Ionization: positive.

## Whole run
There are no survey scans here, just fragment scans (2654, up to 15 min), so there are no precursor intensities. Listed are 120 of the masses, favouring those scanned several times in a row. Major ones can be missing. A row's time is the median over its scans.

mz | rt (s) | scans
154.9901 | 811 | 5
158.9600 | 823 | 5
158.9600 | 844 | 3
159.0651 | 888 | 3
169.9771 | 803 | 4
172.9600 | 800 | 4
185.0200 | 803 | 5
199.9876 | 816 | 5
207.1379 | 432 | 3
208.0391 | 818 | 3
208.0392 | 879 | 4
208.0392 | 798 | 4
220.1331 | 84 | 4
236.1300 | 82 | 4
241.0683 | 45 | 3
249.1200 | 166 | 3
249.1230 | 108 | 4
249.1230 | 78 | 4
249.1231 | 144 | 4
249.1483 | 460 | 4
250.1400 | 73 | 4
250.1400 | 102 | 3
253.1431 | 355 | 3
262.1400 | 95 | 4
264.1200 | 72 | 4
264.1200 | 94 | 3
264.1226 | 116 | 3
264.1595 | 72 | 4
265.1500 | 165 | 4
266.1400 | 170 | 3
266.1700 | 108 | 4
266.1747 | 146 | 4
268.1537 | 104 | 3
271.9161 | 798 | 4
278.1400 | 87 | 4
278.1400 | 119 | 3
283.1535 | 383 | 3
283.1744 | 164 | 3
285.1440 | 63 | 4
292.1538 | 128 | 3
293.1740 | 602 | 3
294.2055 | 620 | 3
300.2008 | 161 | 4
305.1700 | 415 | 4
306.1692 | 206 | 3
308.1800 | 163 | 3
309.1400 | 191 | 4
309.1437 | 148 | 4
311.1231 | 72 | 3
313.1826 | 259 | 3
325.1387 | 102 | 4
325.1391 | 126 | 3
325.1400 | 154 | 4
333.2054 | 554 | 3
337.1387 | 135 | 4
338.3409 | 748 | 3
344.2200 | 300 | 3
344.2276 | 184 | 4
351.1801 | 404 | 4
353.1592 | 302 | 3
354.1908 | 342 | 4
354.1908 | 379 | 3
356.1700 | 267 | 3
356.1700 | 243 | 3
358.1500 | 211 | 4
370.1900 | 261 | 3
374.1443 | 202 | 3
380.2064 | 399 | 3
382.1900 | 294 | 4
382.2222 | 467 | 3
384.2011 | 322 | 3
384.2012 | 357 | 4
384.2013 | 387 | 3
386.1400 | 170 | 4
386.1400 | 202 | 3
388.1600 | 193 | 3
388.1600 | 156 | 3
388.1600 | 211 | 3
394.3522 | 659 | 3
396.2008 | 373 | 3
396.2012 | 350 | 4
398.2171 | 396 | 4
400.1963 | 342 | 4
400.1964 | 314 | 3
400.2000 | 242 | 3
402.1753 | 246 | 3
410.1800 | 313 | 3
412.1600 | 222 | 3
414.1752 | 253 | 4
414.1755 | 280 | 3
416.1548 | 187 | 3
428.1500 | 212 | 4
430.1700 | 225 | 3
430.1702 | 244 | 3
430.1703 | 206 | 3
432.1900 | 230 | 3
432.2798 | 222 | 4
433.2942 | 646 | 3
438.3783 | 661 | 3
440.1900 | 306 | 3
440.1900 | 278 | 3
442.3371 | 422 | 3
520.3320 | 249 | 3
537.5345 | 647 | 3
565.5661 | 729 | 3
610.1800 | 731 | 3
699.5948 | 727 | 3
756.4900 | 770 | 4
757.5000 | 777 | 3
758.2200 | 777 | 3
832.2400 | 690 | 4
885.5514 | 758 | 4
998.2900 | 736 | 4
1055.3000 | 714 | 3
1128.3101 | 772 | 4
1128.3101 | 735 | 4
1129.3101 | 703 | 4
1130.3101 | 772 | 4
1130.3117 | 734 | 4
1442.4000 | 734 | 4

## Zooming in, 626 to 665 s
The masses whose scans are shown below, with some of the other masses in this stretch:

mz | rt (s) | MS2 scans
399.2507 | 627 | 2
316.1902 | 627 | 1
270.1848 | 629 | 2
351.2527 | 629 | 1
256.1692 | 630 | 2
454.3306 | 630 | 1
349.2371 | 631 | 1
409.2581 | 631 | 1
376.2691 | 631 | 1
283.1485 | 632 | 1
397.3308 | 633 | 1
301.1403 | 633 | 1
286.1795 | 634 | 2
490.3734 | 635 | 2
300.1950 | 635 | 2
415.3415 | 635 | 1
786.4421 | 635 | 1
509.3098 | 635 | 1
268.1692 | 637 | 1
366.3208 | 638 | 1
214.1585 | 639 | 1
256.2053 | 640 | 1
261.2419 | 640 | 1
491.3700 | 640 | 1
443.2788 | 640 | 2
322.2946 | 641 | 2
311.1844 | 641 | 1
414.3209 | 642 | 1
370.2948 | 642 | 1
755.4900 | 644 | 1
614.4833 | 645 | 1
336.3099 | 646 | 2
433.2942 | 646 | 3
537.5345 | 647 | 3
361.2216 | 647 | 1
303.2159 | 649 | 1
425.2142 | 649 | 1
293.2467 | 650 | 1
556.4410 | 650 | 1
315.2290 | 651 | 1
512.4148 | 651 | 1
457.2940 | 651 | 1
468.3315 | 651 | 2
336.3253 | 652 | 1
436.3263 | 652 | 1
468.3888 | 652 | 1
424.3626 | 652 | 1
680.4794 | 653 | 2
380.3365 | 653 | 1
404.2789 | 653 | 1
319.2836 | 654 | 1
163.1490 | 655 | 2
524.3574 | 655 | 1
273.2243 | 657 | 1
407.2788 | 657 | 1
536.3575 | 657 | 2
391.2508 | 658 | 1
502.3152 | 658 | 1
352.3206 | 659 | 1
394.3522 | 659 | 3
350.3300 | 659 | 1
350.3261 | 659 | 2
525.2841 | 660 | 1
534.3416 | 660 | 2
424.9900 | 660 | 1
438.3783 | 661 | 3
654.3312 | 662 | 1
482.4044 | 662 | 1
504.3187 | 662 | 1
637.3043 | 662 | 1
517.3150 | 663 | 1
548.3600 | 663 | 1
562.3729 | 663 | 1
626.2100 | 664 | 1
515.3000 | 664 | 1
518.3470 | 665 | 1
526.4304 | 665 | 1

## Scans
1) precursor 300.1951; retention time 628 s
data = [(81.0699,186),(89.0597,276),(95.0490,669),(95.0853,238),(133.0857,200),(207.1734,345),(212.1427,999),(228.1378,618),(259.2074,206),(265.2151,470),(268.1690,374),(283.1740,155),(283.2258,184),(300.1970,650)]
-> Likely formula C19H25NO2 ([M+H]+, ion C19H26NO2+). (p = 0.70). Class: Indoles and derivatives. A better scan would help confirm this.
Peak assignments: 81.0699 C6H9+; 95.0490 C6H7O+; 95.0853 C7H11+; 207.1734 C14H23O+ (C5H3NO lost); 212.1427 C15H18N+ (C4H8O2 lost); 228.1378 C15H18NO+ (C4H8O lost); 268.1690 C18H22NO+ (CH4O lost); 300.1970 precursor

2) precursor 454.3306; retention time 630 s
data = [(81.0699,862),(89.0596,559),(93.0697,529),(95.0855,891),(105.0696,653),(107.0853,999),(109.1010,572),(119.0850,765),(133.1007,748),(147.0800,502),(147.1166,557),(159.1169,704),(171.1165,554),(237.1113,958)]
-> Composition C29H44NO3+; not identified further. A better scan would help confirm this. (p = 0.92).
Peak assignments: 81.0699 C6H9+; 93.0697 C7H9+; 95.0855 C7H11+; 105.0696 C8H9+; 107.0853 C8H11+; 109.1010 C8H13+; 119.0850 C9H11+; 147.0800 C10H11O+; 147.1166 C11H15+; 159.1169 C12H15+; 171.1165 C13H15+

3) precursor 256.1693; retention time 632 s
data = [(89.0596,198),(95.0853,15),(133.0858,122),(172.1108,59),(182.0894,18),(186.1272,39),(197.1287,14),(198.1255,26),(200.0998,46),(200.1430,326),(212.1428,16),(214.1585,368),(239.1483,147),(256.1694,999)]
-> Tentative composition C17H22NO+. A better scan would help confirm this. (p = 0.76).
Peak assignments: 95.0853 C7H11+; 172.1108 C12H14N+ (C5H8O lost); 186.1272 C13H16N+ (C4H6O lost); 200.1430 C14H18N+ (C3H4O lost); 212.1428 C15H18N+ (C2H4O lost); 214.1585 C15H20N+ (C2H2O lost); 256.1694 precursor

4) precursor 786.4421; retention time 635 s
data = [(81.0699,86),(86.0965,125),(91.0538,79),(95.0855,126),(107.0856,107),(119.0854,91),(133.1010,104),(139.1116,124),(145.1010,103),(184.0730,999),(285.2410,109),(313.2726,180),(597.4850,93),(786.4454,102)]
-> By mass alone: 139.1116 C9H15O+, 119.0854 C9H11+, 107.0856 C8H11+, 95.0855 C7H11+, 91.0538 C7H7+, 86.0965 C5H12N+, 81.0699 C6H9+.

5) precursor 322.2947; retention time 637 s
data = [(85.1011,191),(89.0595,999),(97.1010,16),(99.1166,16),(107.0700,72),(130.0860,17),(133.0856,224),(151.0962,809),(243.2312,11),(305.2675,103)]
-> [M+NH4]+ of C17H36O4; a weak lead is 2-[2-(2-undecoxyethoxy)ethoxy]ethanol, CCCCCCCCCCCOCCOCCOCCO or something close to it. (p = 0.69). Class: Organooxygen compounds.
Peak assignments: 85.1011 C6H13+; 107.0700 C4H11O3+; 151.0962 C6H15O4+; 305.2675 C17H37O4+ (NH3 lost)

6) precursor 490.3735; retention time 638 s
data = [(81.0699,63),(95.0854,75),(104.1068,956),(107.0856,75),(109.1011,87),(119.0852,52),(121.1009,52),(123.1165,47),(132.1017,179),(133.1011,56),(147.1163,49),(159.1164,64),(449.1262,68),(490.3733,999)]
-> [M+H]+ of C26H51NO7; a weak lead is LDGCC 16:0, CCCCCCCCCCCCCCCC(=O)OCC(O)COC(OCC[N+](C)(C)C)C(=O)[O-] or something close to it. (p = 0.68).
Peak assignments: 81.0699 C6H9+; 95.0854 C7H11+; 104.1068 C5H14NO+; 107.0856 C8H11+; 109.1011 C8H13+; 119.0852 C9H11+; 123.1165 C9H15+; 132.1017 C6H14NO2+; 147.1163 C11H15+; 159.1164 C12H15+; 490.3733 precursor

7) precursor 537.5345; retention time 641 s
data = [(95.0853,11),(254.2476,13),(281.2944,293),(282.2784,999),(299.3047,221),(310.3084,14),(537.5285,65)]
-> Likely N-[2-(hexadecanoylamino)ethyl]hexadecanamide, CCCCCCCCCCCCCCCC(=O)NCCNC(=O)CCCCCCCCCCCCCCC or a close isomer (C34H68N2O2, [M+H]+). (p = 0.73). Class: Fatty Acyls.
Peak assignments: 281.2944 C18H37N2+; 282.2784 C18H36NO+; 299.3047 C18H39N2O+; 537.5285 precursor

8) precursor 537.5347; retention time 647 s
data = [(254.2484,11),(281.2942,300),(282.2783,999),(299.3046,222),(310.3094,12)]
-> Likely N-[2-(hexadecanoylamino)ethyl]hexadecanamide, CCCCCCCCCCCCCCCC(=O)NCCNC(=O)CCCCCCCCCCCCCCC or a close isomer (C34H68N2O2, [M+H]+). (p = 0.73).
Peak assignments: 281.2942 C18H37N2+; 282.2783 C18H36NO+; 299.3046 C18H39N2O+

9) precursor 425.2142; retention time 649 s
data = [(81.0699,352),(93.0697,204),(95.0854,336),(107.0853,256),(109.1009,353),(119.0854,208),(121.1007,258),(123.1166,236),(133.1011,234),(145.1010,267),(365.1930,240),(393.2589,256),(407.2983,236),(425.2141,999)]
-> Tentative composition C20H34NaO8+. A better scan would help confirm this. (p = 0.80).
Peak assignments: 81.0699 C6H9+; 93.0697 C7H9+; 95.0854 C7H11+; 107.0853 C8H11+; 109.1009 C8H13+; 119.0854 C9H11+; 123.1166 C9H15+; 365.1930 C18H30NaO6+ (C2H4O2 lost); 425.2141 precursor

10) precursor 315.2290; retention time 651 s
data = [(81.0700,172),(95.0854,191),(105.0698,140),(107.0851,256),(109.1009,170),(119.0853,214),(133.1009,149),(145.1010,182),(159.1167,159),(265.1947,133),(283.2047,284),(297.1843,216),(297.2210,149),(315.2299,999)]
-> Tentative composition C19H32NaO2+. A better scan would help confirm this. (p = 0.80).
Peak assignments: 81.0700 C6H9+; 95.0854 C7H11+; 105.0698 C8H9+; 107.0851 C8H11+; 109.1009 C8H13+; 119.0853 C9H11+; 159.1167 C12H15+; 315.2299 precursor

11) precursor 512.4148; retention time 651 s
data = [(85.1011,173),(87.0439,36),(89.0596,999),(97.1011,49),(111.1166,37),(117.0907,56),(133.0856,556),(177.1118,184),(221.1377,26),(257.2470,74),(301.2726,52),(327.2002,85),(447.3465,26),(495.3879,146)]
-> Likely Dodecylheptaglycol, CCCCCCCCCCCCOCCOCCOCCOCCOCCOCCOCCO or a close isomer (C26H54O8, [M+NH4]+). (p = 0.70).
Peak assignments: 85.1011 C6H13+; 89.0596 C4H9O2+; 97.1011 C7H13+; 117.0907 C6H13O2+; 177.1118 C8H17O4+; 257.2470 C16H33O2+; 327.2002 C14H31O8+; 495.3879 C26H55O8+ (NH3 lost)

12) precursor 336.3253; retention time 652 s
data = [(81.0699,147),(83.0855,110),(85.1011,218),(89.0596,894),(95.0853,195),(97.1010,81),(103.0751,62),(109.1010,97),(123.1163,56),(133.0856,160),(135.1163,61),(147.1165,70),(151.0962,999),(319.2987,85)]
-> Tentative composition C22H42NO+. A better scan would help confirm this. Much of the strong signal is not assigned to this ion.

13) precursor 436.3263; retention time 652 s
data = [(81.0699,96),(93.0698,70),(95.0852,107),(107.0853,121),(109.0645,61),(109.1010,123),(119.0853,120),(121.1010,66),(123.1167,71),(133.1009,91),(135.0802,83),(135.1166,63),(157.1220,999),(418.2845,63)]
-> Likely formula C22H42O7 ([M+NH4]+, ion C22H46NO7+). (p = 0.83).
Peak assignments: 81.0699 C6H9+; 93.0698 C7H9+; 95.0852 C7H11+; 107.0853 C8H11+; 109.0645 C7H9O+; 109.1010 C8H13+; 119.0853 C9H11+; 123.1167 C9H15+; 135.0802 C9H11O+; 135.1166 C10H15+; 157.1220 C9H17O2+
Candidates for C22H42O7 [M+NH4]+, with the chance of each: CCCCCCC(=O)OCCOCCOCCOCCOC(=O)CCCCCC: 0.16; none of these: 0.84

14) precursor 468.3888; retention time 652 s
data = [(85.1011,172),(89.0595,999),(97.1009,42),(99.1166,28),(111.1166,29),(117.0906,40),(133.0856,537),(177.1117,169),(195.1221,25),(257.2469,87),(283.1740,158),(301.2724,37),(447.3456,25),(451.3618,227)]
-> Likely formula C24H50O7 ([M+NH4]+, ion C24H54NO7+). (p = 0.82).
Peak assignments: 85.1011 C6H13+; 97.1009 C7H13+; 117.0906 C6H13O2+; 257.2469 C16H33O2+; 283.1740 C12H27O7+; 451.3618 C24H51O7+ (NH3 lost)
Candidates for C24H50O7 [M+NH4]+, with the chance of each: Hexaethylene glycol monododecyl ether, CCCCCCCCCCCCOCCOCCOCCOCCOCCOCCO: 0.38; CCCCCCCCCCC(C)OCCOCCOCCOCCOCCOCCO (in silico): 0.05; none of these: 0.57

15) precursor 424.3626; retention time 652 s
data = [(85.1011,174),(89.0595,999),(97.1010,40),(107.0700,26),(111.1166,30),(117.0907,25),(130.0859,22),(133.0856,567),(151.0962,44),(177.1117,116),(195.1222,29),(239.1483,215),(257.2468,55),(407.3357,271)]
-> Likely Laureth-5, CCCCCCCCCCCCOCCOCCOCCOCCOCCO or a close isomer (C22H46O6, [M+NH4]+). (p = 0.82).
Peak assignments: 85.1011 C6H13+; 97.1010 C7H13+; 151.0962 C6H15O4+; 239.1483 C10H23O6+; 407.3357 C22H47O6+ (NH3 lost)

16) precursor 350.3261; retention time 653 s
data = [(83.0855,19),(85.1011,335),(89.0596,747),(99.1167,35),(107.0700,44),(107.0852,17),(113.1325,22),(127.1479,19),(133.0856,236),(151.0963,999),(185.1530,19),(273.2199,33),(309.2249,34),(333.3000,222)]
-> [M+NH4]+ of C19H40O4; a weak lead is 2-[2-(2-tridecoxyethoxy)ethoxy]ethanol, CCCCCCCCCCCCCOCCOCCOCCO or something close to it. (p = 0.57). Class: Organooxygen compounds.
Peak assignments: 85.1011 C6H13+; 107.0700 C4H11O3+; 151.0963 C6H15O4+; 333.3000 C19H41O4+ (NH3 lost)

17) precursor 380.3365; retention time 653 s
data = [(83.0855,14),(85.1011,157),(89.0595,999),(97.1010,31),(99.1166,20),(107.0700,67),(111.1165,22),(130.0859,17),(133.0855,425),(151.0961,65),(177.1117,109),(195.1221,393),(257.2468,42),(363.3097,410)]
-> Likely 3,6,9,12-Tetraoxatetracosan-1-ol, CCCCCCCCCCCCOCCOCCOCCOCCO or a close isomer (C20H42O5, [M+NH4]+). (p = 0.83). Class: Organooxygen compounds.
Peak assignments: 85.1011 C6H13+; 107.0700 C4H11O3+; 151.0961 C6H15O4+; 195.1221 C8H19O5+; 363.3097 C20H43O5+ (NH3 lost)

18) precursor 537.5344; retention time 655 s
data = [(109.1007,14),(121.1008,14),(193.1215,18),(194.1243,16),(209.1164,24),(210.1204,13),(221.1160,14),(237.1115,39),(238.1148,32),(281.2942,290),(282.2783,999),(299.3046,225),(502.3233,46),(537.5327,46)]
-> Likely N-[2-(hexadecanoylamino)ethyl]hexadecanamide, CCCCCCCCCCCCCCCC(=O)NCCNC(=O)CCCCCCCCCCCCCCC or a close isomer (C34H68N2O2, [M+H]+). (p = 0.71). Class: Fatty Acyls.
Peak assignments: 281.2942 C18H37N2+; 282.2783 C18H36NO+; 299.3046 C18H39N2O+; 537.5327 precursor

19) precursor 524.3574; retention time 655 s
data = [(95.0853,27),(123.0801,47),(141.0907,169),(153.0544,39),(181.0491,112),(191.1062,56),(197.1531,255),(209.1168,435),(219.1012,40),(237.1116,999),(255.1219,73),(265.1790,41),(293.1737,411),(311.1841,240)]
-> Likely formula C29H46O7 ([M+NH4]+, ion C29H50NO7+). (p = 0.76).
Peak assignments: 123.0801 C8H11O+; 141.0907 C8H13O2+; 181.0491 C9H9O4+; 191.1062 C12H15O2+; 197.1531 C12H21O2+; 209.1168 C12H17O3+; 219.1012 C13H15O3+; 237.1116 C13H17O4+; 255.1219 C13H19O5+; 265.1790 C16H25O3+; 293.1737 C17H25O4+; 311.1841 C17H27O5+

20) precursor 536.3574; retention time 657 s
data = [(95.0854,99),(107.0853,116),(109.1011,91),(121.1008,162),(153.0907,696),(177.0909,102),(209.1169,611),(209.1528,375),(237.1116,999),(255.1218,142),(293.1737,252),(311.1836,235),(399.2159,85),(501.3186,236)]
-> Likely formula C30H46O7 ([M+NH4]+, ion C30H50NO7+). (p = 0.84).
Peak assignments: 95.0854 C7H11+; 107.0853 C8H11+; 109.1011 C8H13+; 153.0907 C9H13O2+; 177.0909 C11H13O2+; 209.1169 C12H17O3+; 209.1528 C13H21O2+; 237.1116 C13H17O4+; 255.1218 C13H19O5+; 293.1737 C17H25O4+; 311.1836 C17H27O5+; 501.3186 C30H45O6+ (H2O + NH3 lost)

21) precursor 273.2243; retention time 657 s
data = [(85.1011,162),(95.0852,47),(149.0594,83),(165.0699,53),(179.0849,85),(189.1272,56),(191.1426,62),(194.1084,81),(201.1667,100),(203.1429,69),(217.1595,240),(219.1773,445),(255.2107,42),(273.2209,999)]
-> By mass alone: 85.1011 C6H13+.

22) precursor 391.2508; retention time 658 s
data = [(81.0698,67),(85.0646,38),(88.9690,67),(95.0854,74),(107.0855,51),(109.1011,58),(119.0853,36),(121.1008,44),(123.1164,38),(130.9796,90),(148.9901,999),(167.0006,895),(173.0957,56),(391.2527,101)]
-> Likely formula C20H38O5S ([M+H]+, ion C20H39O5S+). (p = 0.84).
Peak assignments: 81.0698 C6H9+; 88.9690 C2HO2S+; 95.0854 C7H11+; 107.0855 C8H11+; 109.1011 C8H13+; 130.9796 C4H3O3S+; 148.9901 C4H5O4S+; 167.0006 C4H7O5S+; 173.0957 C12H13O+; 391.2527 precursor
Candidates for C20H38O5S [M+H]+, with the chance of each: CCCCC(CC)COC(=O)CS(=O)CC(=O)OCC(CC)CCCC (in silico): 0.13; bis(2-ethylhexyl) 2-hydroxysulfanylbutanedioate, CCCCC(CC)COC(=O)CC(SO)C(=O)OCC(CC)CCCC: 0.04; none of these: 0.83

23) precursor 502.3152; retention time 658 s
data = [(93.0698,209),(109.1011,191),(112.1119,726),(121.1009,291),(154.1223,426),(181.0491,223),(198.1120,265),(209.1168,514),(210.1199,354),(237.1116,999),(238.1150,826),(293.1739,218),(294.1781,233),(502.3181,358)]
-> Composition C29H44NO6+; not identified further. A better scan would help confirm this. (p = 0.96).
Peak assignments: 93.0698 C7H9+; 109.1011 C8H13+; 112.1119 C7H14N+; 154.1223 C9H16NO+; 181.0491 C9H9O4+; 198.1120 C10H16NO3+; 209.1168 C12H17O3+; 237.1116 C13H17O4+; 293.1739 C17H25O4+; 502.3181 precursor

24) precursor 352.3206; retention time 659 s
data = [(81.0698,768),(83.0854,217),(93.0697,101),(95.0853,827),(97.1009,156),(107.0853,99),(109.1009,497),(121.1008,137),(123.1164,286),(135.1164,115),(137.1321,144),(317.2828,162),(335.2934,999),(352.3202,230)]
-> Likely formula C22H38O2 ([M+NH4]+, ion C22H42NO2+). (p = 0.78).
Peak assignments: 81.0698 C6H9+; 83.0854 C6H11+; 93.0697 C7H9+; 95.0853 C7H11+; 97.1009 C7H13+; 107.0853 C8H11+; 109.1009 C8H13+; 123.1164 C9H15+; 135.1164 C10H15+; 137.1321 C10H17+; 317.2828 C22H37O+ (H2O + NH3 lost); 335.2934 C22H39O2+ (NH3 lost); 352.3202 precursor

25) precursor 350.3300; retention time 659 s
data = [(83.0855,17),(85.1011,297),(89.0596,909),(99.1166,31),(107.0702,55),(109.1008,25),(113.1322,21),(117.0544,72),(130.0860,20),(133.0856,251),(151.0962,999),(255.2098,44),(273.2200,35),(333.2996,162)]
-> By mass alone: 117.0544 C5H9O3+, 107.0702 C4H11O3+, 89.0596 C4H9O2+, 85.1011 C6H13+.

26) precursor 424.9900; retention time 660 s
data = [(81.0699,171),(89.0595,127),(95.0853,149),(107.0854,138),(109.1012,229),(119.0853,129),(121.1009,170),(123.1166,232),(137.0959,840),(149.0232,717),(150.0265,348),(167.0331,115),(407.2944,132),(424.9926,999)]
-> By mass alone: 137.0959 C9H13O+, 123.1166 C9H15+, 119.0853 C9H11+, 109.1012 C8H13+, 107.0854 C8H11+, 95.0853 C7H11+, 89.0595 C4H9O2+, 81.0699 C6H9+.

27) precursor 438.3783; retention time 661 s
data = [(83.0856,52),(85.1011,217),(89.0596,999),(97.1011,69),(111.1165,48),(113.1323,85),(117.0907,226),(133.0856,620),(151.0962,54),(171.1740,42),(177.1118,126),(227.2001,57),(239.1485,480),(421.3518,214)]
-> [M+NH4]+ of C23H48O6; a weak lead is 2-[2-[2-[2-(2-tridecoxyethoxy)ethoxy]ethoxy]ethoxy]ethanol, CCCCCCCCCCCCCOCCOCCOCCOCCOCCO or something close to it. (p = 0.52). Class: Organooxygen compounds.
Peak assignments: 83.0856 C6H11+; 85.1011 C6H13+; 97.1011 C7H13+; 111.1165 C8H15+; 113.1323 C8H17+; 117.0907 C6H13O2+; 151.0962 C6H15O4+; 171.1740 C11H23O+; 227.2001 C14H27O2+; 239.1485 C10H23O6+; 421.3518 C23H49O6+ (NH3 lost)
Candidates for C23H48O6 [M+NH4]+, with the chance of each: 2-[2-[2-[2-(2-tridecoxyethoxy)ethoxy]ethoxy]ethoxy]ethanol, CCCCCCCCCCCCCOCCOCCOCCOCCOCCO: 0.44; none of these: 0.56

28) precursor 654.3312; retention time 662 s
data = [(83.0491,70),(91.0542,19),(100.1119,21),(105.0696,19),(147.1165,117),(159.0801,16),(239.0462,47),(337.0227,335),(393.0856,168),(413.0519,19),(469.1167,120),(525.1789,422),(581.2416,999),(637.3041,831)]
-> [M+NH4]+ of C33H50O8P2; best candidate, uncertain: CC(C)(C)c1ccc(OP2(=O)OCC3(CO2)COP(=O)(Oc2ccc(C(C)(C)C)cc2C(C)(C)C)OC3)c(C(C)(C)C)c1. (p = 0.66).
Peak assignments: 83.0491 C5H7O+; 147.1165 C11H15+; 239.0462 C11H12O4P+; 337.0227 C11H15O8P2+; 393.0856 C15H23O8P2+; 469.1167 C21H27O8P2+; 525.1789 C25H35O8P2+; 581.2416 C29H43O8P2+ (C4H11N lost); 637.3041 C33H51O8P2+ (NH3 lost)
Candidates for C33H50O8P2 [M+NH4]+, with the chance of each: CC(C)(C)c1ccc(OP2(=O)OCC3(CO2)COP(=O)(Oc2ccc(C(C)(C)C)cc2C(C)(C)C)OC3)c(C(C)(C)C)c1: 0.66; none of these: 0.34

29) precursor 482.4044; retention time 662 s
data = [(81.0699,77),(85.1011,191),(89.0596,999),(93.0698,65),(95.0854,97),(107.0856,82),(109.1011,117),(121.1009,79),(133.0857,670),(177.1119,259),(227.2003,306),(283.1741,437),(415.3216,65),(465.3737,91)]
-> Likely formula C25H52O7 ([M+NH4]+, ion C25H56NO7+). (p = 0.90).
Peak assignments: 81.0699 C6H9+; 85.1011 C6H13+; 93.0698 C7H9+; 95.0854 C7H11+; 107.0856 C8H11+; 109.1011 C8H13+; 227.2003 C14H27O2+; 283.1741 C12H27O7+

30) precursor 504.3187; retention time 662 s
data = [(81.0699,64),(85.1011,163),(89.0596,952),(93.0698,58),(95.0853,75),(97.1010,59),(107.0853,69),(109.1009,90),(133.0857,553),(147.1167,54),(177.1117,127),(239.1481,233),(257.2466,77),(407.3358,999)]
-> Likely C12-alkyl-5-ethoxy-sulfate, CCCCCCCCCCCCOCCOCCOCCOCCOCCOS(=O)(=O)O or a close isomer (C22H46O9S, [M+NH4]+). (p = 0.72).
Peak assignments: 81.0699 C6H9+; 85.1011 C6H13+; 89.0596 C4H9O2+; 93.0698 C7H9+; 95.0853 C7H11+; 97.1010 C7H13+; 107.0853 C8H11+; 109.1009 C8H13+; 147.1167 C11H15+; 177.1117 C8H17O4+; 239.1481 C10H23O6+; 257.2466 C16H33O2+; 407.3358 C22H47O6+ (H3NO3S lost)

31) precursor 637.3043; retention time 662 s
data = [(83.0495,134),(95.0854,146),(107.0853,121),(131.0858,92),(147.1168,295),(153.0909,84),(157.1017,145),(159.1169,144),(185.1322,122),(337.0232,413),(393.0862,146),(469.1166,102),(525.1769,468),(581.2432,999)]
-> Comes out with scan 28, and the two masses fit one molecule, C33H50O8P2, as [M+NH4]+ there and [M+H]+ here. [M+H]+ of C33H50O8P2; best candidate, uncertain: CC(C)(C)c1ccc(OP2(=O)OCC3(CO2)COP(=O)(Oc2ccc(C(C)(C)C)cc2C(C)(C)C)OC3)c(C(C)(C)C)c1. (p = 0.58).
Peak assignments: 83.0495 C5H7O+; 95.0854 C7H11+; 107.0853 C8H11+; 131.0858 C10H11+; 147.1168 C11H15+; 153.0909 C9H13O2+; 157.1017 C12H13+; 159.1169 C12H15+; 185.1322 C14H17+; 337.0232 C11H15O8P2+; 393.0862 C15H23O8P2+; 469.1166 C21H27O8P2+; 525.1769 C25H35O8P2+; 581.2432 C29H43O8P2+ (C4H8 lost)
Candidates for C33H50O8P2 [M+H]+, with the chance of each: CC(C)(C)c1ccc(OP2(=O)OCC3(CO2)COP(=O)(Oc2ccc(C(C)(C)C)cc2C(C)(C)C)OC3)c(C(C)(C)C)c1: 0.58; none of these: 0.42

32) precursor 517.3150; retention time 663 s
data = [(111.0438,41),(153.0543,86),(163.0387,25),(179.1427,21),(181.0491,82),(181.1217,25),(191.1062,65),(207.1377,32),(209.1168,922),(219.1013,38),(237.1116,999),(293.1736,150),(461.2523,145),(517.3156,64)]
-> Likely formula C30H44O7 ([M+H]+, ion C30H45O7+). (p = 0.72).
Peak assignments: 111.0438 C6H7O2+; 153.0543 C8H9O3+; 181.0491 C9H9O4+; 191.1062 C12H15O2+; 209.1168 C12H17O3+; 237.1116 C13H17O4+; 293.1736 C17H25O4+; 461.2523 C26H37O7+ (C4H8 lost); 517.3156 precursor

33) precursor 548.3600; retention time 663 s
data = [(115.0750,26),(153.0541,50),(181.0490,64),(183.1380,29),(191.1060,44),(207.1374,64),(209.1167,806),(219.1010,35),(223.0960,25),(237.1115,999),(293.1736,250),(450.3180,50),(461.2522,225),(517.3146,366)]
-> Candidate ion formulas, none certain: C31H50NO7+ 0.24.

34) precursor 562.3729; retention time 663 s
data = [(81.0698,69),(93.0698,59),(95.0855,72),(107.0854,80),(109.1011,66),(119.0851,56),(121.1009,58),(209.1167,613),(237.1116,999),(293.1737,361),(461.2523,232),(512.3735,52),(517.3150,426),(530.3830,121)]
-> Tentative composition C32H52NO7+. A better scan would help confirm this. (p = 0.70).
Peak assignments: 81.0698 C6H9+; 93.0698 C7H9+; 95.0855 C7H11+; 107.0854 C8H11+; 109.1011 C8H13+; 119.0851 C9H11+; 209.1167 C12H17O3+; 237.1116 C13H17O4+; 293.1737 C17H25O4+; 461.2523 C26H37O7+; 517.3150 C30H45O7+ (C2H7N lost)

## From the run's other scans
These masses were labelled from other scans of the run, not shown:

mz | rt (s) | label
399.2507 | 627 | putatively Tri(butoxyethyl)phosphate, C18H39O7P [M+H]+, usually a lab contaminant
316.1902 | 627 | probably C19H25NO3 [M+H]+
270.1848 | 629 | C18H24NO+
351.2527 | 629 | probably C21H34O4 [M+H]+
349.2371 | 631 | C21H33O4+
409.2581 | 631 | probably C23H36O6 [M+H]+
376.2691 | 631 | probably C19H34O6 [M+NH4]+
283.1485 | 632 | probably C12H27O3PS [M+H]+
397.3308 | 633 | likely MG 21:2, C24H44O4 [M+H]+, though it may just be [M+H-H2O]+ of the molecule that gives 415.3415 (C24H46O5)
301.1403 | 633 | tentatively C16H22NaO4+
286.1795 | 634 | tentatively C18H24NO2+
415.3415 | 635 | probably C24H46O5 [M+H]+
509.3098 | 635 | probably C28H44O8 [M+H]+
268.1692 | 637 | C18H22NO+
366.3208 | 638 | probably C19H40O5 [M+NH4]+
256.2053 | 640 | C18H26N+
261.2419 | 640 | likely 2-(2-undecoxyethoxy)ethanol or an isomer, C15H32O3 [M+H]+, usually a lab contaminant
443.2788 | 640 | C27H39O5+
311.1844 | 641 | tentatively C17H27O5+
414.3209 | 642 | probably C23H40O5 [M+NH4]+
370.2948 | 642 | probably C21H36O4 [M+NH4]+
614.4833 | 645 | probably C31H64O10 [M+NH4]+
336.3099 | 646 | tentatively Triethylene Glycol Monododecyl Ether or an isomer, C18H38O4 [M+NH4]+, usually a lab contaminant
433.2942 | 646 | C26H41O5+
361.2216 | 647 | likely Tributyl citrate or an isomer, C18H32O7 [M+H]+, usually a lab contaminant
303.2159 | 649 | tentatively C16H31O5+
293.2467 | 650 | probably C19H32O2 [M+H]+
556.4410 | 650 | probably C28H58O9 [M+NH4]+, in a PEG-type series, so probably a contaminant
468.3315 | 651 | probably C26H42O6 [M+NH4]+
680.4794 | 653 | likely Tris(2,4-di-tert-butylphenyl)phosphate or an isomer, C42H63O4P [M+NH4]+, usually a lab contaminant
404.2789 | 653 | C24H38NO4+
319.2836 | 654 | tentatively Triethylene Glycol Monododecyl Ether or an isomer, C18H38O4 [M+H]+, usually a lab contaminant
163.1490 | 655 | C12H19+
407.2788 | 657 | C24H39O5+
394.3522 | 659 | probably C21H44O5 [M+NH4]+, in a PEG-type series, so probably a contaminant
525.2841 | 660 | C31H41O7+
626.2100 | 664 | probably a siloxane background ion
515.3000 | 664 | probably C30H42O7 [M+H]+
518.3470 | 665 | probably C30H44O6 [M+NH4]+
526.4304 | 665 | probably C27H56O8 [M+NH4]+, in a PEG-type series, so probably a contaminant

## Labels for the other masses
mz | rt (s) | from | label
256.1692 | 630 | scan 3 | tentatively C17H22NO+
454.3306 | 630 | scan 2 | probably C29H44NO3+
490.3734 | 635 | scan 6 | tentatively LDGCC 16:0 or an isomer, C26H51NO7 [M+H]+
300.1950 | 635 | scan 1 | probably C19H25NO2 [M+H]+
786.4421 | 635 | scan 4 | unknown
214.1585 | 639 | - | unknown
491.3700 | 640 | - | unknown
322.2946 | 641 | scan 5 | tentatively 2-[2-(2-undecoxyethoxy)ethoxy]ethanol or an isomer, C17H36O4 [M+NH4]+, usually a lab contaminant
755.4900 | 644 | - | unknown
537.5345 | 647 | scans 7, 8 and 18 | likely N-[2-(hexadecanoylamino)ethyl]hexadecanamide or an isomer, C34H68N2O2 [M+H]+, usually a lab contaminant
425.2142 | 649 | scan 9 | tentatively C20H34NaO8+
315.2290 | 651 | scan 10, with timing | probably [M+Na]+ of the molecule that gives 293.2467 (C19H32O2)
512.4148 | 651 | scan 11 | likely Dodecylheptaglycol or an isomer, C26H54O8 [M+NH4]+, usually a lab contaminant
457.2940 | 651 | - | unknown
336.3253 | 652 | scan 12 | tentatively C22H42NO+ (the spectrum may be mixed)
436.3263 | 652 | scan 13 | probably C22H42O7 [M+NH4]+
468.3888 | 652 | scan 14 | probably C24H50O7 [M+NH4]+, in a PEG-type series, so probably a contaminant
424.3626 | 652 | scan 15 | likely Laureth-5 or an isomer, C22H46O6 [M+NH4]+, usually a lab contaminant
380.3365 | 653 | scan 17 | likely 3,6,9,12-Tetraoxatetracosan-1-ol or an isomer, C20H42O5 [M+NH4]+, usually a lab contaminant
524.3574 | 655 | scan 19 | probably C29H46O7 [M+NH4]+
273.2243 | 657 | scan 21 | unknown
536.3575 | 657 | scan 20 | probably C30H46O7 [M+NH4]+
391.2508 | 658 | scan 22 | probably C20H38O5S [M+H]+
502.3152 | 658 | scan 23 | probably C29H44NO6+
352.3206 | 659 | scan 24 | probably C22H38O2 [M+NH4]+
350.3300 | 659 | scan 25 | unknown
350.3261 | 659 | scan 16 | tentatively 2-[2-(2-tridecoxyethoxy)ethoxy]ethanol or an isomer, C19H40O4 [M+NH4]+, usually a lab contaminant
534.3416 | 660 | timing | probably [M+NH4]+ of the molecule that gives 517.3150 (C30H44O7)
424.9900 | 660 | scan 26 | unknown
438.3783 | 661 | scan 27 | tentatively 2-[2-[2-[2-(2-tridecoxyethoxy)ethoxy]ethoxy]ethoxy]ethanol or an isomer, C23H48O6 [M+NH4]+, usually a lab contaminant
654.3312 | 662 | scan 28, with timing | probably [M+NH4]+ of the molecule that gives 637.3043 (C33H50O8P2), usually a lab contaminant
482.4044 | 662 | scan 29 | probably C25H52O7 [M+NH4]+, in a PEG-type series, so probably a contaminant
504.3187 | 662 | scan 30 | likely C12-alkyl-5-ethoxy-sulfate or an isomer, C22H46O9S [M+NH4]+, usually a lab contaminant
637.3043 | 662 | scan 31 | tentatively CC(C)(C)c1ccc(OP2(=O)OCC3(CO2)COP(=O)(Oc2ccc(C(C)(C)C)cc2C(C)(C)C)OC3)c(C(C)(C)C)c1, C33H50O8P2 [M+H]+, usually a lab contaminant
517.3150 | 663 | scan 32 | probably C30H44O7 [M+H]+
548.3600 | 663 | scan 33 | unknown
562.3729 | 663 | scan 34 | tentatively C32H52NO7+

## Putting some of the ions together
- At 650 s, 2 masses probably come from one molecule, C19H32O2: 293.2467 [M+H]+ and 315.2290 [M+Na]+.
- At 662 s, 2 masses probably come from one molecule, tentatively CC(C)(C)c1ccc(OP2(=O)OCC3(CO2)COP(=O)(Oc2ccc(C(C)(C)C)cc2C(C)(C)C)OC3)c(C(C)(C)C)c1 (C33H50O8P2), usually a lab contaminant: 637.3043 [M+H]+ and 654.3312 [M+NH4]+.
- At 663 s, 2 masses probably come from one molecule, C30H44O7: 517.3150 [M+H]+ and 534.3416 [M+NH4]+.